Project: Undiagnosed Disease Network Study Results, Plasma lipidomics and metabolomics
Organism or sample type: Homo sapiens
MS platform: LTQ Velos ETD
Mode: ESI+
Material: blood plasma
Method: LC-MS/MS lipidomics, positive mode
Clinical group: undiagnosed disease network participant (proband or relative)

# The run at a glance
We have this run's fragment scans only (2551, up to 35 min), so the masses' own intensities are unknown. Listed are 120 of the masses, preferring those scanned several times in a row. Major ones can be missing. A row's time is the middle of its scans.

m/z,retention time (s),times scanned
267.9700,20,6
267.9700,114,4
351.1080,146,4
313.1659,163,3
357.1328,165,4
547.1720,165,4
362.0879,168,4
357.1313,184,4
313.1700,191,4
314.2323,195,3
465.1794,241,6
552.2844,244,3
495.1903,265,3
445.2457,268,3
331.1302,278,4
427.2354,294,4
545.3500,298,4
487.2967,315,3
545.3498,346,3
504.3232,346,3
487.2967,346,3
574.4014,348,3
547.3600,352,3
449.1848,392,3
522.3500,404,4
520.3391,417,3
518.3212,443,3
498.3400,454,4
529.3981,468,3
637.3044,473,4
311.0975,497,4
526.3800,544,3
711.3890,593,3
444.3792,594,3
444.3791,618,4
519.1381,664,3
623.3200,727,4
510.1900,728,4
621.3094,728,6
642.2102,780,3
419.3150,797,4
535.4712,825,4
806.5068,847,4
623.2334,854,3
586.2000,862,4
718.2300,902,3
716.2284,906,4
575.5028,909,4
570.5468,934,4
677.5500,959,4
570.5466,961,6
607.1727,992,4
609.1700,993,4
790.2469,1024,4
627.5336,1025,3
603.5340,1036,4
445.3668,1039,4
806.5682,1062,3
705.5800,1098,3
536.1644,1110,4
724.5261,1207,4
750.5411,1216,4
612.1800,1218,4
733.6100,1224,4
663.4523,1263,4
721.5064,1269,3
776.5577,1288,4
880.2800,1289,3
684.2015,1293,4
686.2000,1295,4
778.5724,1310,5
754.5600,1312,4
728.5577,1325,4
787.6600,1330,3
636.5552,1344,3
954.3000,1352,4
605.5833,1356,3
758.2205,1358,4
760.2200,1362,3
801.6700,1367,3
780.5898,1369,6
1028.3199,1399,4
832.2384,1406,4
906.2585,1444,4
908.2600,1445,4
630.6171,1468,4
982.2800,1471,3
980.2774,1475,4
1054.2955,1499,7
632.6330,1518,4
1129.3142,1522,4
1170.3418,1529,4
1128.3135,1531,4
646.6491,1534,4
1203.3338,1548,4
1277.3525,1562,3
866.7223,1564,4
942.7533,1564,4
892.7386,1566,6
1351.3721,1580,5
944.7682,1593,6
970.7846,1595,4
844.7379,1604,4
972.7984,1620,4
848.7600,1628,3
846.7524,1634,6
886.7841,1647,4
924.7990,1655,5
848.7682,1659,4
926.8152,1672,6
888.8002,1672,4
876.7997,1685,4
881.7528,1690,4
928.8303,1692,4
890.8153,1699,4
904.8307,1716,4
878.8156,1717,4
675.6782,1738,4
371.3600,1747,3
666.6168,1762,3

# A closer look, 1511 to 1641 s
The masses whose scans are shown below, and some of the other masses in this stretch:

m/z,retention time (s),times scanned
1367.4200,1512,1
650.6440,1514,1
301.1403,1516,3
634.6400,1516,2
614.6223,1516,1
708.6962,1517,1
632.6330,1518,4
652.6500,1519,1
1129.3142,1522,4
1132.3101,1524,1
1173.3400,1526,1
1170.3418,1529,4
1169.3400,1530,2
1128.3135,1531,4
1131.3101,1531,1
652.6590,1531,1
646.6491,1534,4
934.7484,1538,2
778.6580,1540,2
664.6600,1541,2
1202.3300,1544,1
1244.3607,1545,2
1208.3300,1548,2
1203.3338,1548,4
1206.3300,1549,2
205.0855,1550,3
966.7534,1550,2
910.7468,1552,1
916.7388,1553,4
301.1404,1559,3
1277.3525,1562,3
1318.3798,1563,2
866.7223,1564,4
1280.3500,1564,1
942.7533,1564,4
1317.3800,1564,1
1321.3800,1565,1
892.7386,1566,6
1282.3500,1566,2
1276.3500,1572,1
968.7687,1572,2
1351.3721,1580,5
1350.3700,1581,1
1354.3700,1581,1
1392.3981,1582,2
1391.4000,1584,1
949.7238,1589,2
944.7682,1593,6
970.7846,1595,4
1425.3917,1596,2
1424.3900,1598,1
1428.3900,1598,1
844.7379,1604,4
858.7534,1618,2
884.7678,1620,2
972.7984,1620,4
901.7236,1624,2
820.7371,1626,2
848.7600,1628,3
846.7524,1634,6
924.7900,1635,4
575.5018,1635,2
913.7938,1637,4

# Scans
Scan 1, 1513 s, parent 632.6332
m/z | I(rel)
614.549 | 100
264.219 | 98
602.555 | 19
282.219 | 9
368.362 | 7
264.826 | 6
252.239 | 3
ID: Ion formula C42H82NO2+; adduct and structure open. This scan alone may not settle the call. Some main peaks are unassigned, so the spectrum may be mixed.

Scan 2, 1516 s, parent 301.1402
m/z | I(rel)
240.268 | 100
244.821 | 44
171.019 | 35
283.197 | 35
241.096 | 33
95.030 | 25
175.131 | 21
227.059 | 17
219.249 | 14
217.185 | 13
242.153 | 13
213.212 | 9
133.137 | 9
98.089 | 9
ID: Ion formula C16H22NaO4+; adduct and structure open. Another ion of the same compound would help confirm this.

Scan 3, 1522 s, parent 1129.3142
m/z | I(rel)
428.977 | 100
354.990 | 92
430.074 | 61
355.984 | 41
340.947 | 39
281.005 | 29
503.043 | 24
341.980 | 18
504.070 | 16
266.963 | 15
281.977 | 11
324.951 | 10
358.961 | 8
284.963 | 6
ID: Reads as siloxane background ion. This scan alone may not settle the call. Confidence 0.93.

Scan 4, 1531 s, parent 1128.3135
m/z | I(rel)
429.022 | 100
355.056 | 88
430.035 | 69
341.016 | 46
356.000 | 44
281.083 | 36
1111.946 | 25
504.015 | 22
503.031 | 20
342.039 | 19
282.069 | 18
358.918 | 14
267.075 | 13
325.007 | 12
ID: Reads as siloxane background ion. This scan alone may not settle the call. Confidence 0.93.

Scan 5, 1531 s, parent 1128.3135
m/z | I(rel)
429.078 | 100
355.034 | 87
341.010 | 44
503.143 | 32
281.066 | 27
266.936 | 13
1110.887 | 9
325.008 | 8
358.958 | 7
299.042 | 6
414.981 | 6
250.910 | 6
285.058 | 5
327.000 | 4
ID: Reads as siloxane background ion. This scan alone may not settle the call. Confidence 0.93.

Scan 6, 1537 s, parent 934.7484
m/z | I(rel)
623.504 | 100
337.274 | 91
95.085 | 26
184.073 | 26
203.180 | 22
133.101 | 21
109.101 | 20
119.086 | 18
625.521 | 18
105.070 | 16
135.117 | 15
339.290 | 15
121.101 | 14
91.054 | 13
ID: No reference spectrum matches. No confident formula. Fragments with one fitting formula: 135.117 C10H15+, 133.101 C10H13+, 121.101 C9H13+, 119.086 C9H11+, 109.101 C8H13+, 105.070 C8H9+, 95.085 C7H11+, 91.054 C7H7+.

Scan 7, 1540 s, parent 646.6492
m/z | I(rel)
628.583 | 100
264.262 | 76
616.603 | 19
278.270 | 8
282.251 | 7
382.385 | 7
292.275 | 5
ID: Reads as inorganic or metal-containing ion. Confidence 0.80.

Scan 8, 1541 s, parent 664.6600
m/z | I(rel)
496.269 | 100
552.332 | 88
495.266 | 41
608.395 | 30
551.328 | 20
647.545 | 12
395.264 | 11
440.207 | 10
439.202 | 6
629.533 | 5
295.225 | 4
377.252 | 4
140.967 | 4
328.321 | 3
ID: Best ion formula, uncertain: C43H86NO3+. Some main peaks are unassigned, so the spectrum may be mixed.

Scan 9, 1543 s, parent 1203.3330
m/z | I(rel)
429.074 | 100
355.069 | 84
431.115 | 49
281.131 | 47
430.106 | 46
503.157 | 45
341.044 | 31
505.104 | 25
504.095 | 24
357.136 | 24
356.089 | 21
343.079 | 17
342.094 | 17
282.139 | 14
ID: Reads as siloxane background ion. This scan alone may not settle the call. Confidence 0.93.

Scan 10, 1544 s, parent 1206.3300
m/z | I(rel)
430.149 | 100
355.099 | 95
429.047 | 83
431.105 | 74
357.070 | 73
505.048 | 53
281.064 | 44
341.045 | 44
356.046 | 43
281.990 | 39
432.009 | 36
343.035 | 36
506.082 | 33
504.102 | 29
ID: Reads as siloxane background ion. This scan alone may not settle the call. Confidence 0.93.

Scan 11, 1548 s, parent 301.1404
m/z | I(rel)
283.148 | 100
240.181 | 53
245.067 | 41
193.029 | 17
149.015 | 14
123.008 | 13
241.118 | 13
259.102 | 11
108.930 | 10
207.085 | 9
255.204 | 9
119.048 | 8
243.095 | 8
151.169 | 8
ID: Best ion formula, uncertain: C16H22NaO4+. This scan alone may not settle the call.

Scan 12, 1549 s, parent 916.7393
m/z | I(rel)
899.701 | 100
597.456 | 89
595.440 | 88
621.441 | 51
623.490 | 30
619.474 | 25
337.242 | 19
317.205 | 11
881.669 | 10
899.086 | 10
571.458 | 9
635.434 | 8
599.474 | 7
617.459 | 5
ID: Best ion formula, uncertain: C59H98NO6+.

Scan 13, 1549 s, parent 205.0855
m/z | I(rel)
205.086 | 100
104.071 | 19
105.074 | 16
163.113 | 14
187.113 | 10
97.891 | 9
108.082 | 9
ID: Ion formula C12H13O3+; adduct and structure open. This scan alone may not settle the call.

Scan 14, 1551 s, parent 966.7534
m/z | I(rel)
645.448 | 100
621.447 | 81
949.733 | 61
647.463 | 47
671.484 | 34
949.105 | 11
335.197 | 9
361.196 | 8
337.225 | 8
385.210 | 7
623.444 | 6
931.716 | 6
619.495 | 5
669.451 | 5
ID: Best ion formula, uncertain: C63H100NO6+. This scan alone may not settle the call.

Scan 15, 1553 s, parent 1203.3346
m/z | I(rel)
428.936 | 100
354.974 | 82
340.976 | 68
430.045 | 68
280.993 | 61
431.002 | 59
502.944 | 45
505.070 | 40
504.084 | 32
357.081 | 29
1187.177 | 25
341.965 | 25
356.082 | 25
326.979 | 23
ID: Reads as siloxane background ion. This scan alone may not settle the call. Confidence 0.93.

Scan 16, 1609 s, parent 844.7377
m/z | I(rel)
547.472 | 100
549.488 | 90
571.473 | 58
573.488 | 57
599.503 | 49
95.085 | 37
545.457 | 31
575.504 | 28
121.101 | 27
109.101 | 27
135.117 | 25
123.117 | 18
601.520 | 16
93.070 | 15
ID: Level 3: TG 50:4 | C53H94O6 | [M+NH4]+.
Peak formulas, by exact mass:
- 601.520 = C39H69O4+
- 599.503 = C39H67O4+
- 575.504 = C37H67O4+
- 573.488 = C37H65O4+
- 571.473 = C37H63O4+
- 549.488 = C35H65O4+
- 547.472 = C35H63O4+
- 545.457 = C35H61O4+
- 135.117 = C10H15+
- 123.117 = C9H15+
- 121.101 = C9H13+
- 109.101 = C8H13+
- 95.085 = C7H11+
- 93.070 = C7H9+

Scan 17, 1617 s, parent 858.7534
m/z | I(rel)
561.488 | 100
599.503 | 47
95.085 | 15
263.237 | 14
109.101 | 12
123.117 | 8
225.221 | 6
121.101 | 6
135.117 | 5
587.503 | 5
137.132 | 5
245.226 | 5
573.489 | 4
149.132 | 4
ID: triacylglycerol; TG 51:4; C54H96O6; [M+NH4]+.
Peak formulas, by exact mass:
- 599.503 = C39H67O4+
- 587.503 = C38H67O4+
- 573.489 = C37H65O4+
- 561.488 = C36H65O4+
- 263.237 = C18H31O+
- 245.226 = C18H29+
- 225.221 = C15H29O+
- 137.132 = C10H17+
- 135.117 = C10H15+
- 123.117 = C9H15+
- 121.101 = C9H13+
- 109.101 = C8H13+
- 95.085 = C7H11+

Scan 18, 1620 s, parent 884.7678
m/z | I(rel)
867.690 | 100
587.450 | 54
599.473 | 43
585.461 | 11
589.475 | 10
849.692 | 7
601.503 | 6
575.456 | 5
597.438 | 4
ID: Best ion formula, uncertain: C56H102NO6+. Some main peaks are unassigned, so the spectrum may be mixed.

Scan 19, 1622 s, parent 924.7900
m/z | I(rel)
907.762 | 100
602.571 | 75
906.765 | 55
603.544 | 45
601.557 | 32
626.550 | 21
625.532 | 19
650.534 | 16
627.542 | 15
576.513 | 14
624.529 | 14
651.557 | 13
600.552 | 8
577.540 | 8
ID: Best ion formula, uncertain: C59H104NO6+. The selected precursor is its M+2 isotope peak. Confidence 0.84.

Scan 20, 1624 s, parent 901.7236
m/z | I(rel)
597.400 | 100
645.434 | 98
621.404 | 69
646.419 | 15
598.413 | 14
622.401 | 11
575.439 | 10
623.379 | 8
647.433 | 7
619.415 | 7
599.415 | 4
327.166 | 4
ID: Ion formula C57H98NaO6+; adduct and structure open. This scan alone may not settle the call. Some main peaks are unassigned, so the spectrum may be mixed.

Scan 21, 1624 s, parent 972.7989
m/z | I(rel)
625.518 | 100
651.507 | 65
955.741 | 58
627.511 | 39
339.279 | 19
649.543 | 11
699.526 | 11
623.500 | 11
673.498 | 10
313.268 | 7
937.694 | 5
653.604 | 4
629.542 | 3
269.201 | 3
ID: Likely formula C63H102O6 ([M+NH4]+, ion C63H106NO6+).

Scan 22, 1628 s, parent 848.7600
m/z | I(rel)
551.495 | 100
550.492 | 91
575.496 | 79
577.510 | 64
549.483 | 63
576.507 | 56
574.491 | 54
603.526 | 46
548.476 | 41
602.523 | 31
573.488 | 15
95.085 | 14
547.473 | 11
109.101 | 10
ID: Ion formula C53H100NO6+; adduct and structure open. The selected precursor is its M+2 isotope peak.

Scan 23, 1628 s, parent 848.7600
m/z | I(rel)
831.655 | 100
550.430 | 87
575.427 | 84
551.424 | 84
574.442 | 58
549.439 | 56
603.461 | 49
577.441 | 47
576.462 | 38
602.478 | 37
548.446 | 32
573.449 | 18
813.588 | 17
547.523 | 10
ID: Ion formula C53H100NO6+; adduct and structure open. The selected precursor is its M+2 isotope peak.

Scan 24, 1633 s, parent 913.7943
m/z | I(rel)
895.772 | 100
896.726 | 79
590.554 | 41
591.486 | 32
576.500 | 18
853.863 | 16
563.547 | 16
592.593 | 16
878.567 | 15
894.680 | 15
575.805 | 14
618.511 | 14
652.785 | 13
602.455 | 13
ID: Best ion formula, uncertain: C57H105N2O6+. Another ion of the same compound would help confirm this.

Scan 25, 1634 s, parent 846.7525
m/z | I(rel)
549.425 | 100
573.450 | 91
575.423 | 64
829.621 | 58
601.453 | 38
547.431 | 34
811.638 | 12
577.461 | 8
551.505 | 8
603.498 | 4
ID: Ion formula C53H100NO6+; adduct and structure open. This scan alone may not settle the call. Some main peaks are unassigned, so the spectrum may be mixed.

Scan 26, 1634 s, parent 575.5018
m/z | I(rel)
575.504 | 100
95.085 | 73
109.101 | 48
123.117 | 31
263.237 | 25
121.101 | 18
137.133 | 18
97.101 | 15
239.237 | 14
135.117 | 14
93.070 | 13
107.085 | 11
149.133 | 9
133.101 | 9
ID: Ion formula C37H67O4+; adduct and structure open. Confidence 0.99. Likely class: Glycerolipids.
Peak formulas, by exact mass:
- 575.504 = C37H67O4+ (precursor)
- 263.237 = C18H31O+
- 239.237 = C16H31O+
- 149.133 = C11H17+
- 137.133 = C10H17+
- 135.117 = C10H15+
- 133.101 = C10H13+
- 123.117 = C9H15+
- 121.101 = C9H13+
- 109.101 = C8H13+
- 107.085 = C8H11+
- 97.101 = C7H13+
- 95.085 = C7H11+
- 93.070 = C7H9+

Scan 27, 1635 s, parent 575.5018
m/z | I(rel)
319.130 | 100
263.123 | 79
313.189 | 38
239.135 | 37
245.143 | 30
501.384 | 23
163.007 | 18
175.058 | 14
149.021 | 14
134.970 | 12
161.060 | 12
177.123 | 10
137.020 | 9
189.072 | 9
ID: Ion formula C37H67O4+; adduct and structure open. This scan alone may not settle the call. Some main peaks are unassigned, so the spectrum may be mixed.

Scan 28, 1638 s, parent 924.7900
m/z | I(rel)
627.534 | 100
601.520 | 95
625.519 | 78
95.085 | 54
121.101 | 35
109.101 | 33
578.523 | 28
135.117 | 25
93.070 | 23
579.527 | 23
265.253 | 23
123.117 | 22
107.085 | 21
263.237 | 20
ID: Best ion formula, uncertain: C59H104NO6+.

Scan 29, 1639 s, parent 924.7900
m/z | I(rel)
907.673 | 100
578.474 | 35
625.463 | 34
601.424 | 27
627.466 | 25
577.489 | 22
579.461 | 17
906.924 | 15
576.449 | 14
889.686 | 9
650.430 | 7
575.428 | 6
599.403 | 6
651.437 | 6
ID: Best ion formula, uncertain: C59H104NO6+. The selected precursor is its M+2 isotope peak.

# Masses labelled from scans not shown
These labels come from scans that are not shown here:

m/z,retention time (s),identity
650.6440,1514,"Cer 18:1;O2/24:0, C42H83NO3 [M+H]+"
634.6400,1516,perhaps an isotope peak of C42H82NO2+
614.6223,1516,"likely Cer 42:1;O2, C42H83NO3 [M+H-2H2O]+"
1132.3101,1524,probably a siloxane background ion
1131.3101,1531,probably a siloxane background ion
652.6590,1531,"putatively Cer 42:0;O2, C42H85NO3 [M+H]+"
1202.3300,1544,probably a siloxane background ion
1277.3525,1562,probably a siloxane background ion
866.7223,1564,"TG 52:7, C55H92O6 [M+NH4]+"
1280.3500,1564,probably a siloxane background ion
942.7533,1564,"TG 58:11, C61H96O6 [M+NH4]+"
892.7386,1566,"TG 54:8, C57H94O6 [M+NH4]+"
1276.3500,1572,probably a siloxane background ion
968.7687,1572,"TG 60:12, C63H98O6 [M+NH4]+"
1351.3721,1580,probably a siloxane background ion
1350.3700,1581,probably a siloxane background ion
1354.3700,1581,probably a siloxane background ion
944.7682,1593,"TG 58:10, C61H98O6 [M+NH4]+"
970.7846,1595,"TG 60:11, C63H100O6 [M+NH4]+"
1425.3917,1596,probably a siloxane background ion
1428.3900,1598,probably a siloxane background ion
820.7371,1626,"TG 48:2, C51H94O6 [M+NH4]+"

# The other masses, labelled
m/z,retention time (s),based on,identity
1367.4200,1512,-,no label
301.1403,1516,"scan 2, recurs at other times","probably C16H22NaO4+ (perhaps background, or a peak's tail)"
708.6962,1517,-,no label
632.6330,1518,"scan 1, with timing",probably [M+H-H2O]+ of the molecule that gives 650.6440 (Cer 18:1;O2/24:0)
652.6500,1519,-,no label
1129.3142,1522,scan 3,probably a siloxane background ion
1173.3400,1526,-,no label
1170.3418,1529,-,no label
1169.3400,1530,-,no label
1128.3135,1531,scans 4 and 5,probably a siloxane background ion
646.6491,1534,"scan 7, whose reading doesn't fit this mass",no label
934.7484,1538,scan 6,no label
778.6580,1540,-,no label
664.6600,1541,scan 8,tentatively C43H86NO3+ (the spectrum may be mixed)
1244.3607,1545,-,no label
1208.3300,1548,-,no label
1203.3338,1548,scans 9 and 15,probably a siloxane background ion
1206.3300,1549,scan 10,probably a siloxane background ion
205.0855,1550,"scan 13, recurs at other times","probably C12H13O3+ (perhaps background, or a peak's tail)"
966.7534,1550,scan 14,tentatively C63H100NO6+
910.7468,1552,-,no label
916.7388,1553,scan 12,tentatively C59H98NO6+
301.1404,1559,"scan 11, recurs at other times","tentatively C16H22NaO4+ (perhaps background, or a peak's tail)"
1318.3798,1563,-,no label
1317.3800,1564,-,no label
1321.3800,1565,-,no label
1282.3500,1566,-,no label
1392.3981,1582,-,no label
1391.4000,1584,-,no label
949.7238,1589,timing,probably [M+Na]+ of the molecule that gives 944.7682 (TG 58:10)
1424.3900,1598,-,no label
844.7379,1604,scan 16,"TG 50:4, C53H94O6 [M+NH4]+"
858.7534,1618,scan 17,"TG 51:4, C54H96O6 [M+NH4]+"
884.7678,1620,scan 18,tentatively C56H102NO6+ (the spectrum may be mixed)
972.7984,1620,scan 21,probably C63H102O6 [M+NH4]+
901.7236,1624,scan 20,probably C57H98NaO6+ (the spectrum may be mixed)
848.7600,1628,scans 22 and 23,perhaps an isotope peak of C53H100NO6+
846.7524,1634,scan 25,probably C53H100NO6+ (the spectrum may be mixed)
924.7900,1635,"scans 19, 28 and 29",perhaps an isotope peak of C59H104NO6+
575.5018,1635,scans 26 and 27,C37H67O4+
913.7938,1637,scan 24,tentatively C57H105N2O6+

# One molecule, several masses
- At 1514 s, 2 masses probably come from one molecule, Cer 18:1;O2/24:0 (C42H83NO3): 650.6440 [M+H]+ and 632.6330 [M+H-H2O]+.
- At 1593 s, 2 masses probably come from one molecule, TG 58:10 (C61H98O6): 944.7682 [M+NH4]+ and 949.7238 [M+Na]+.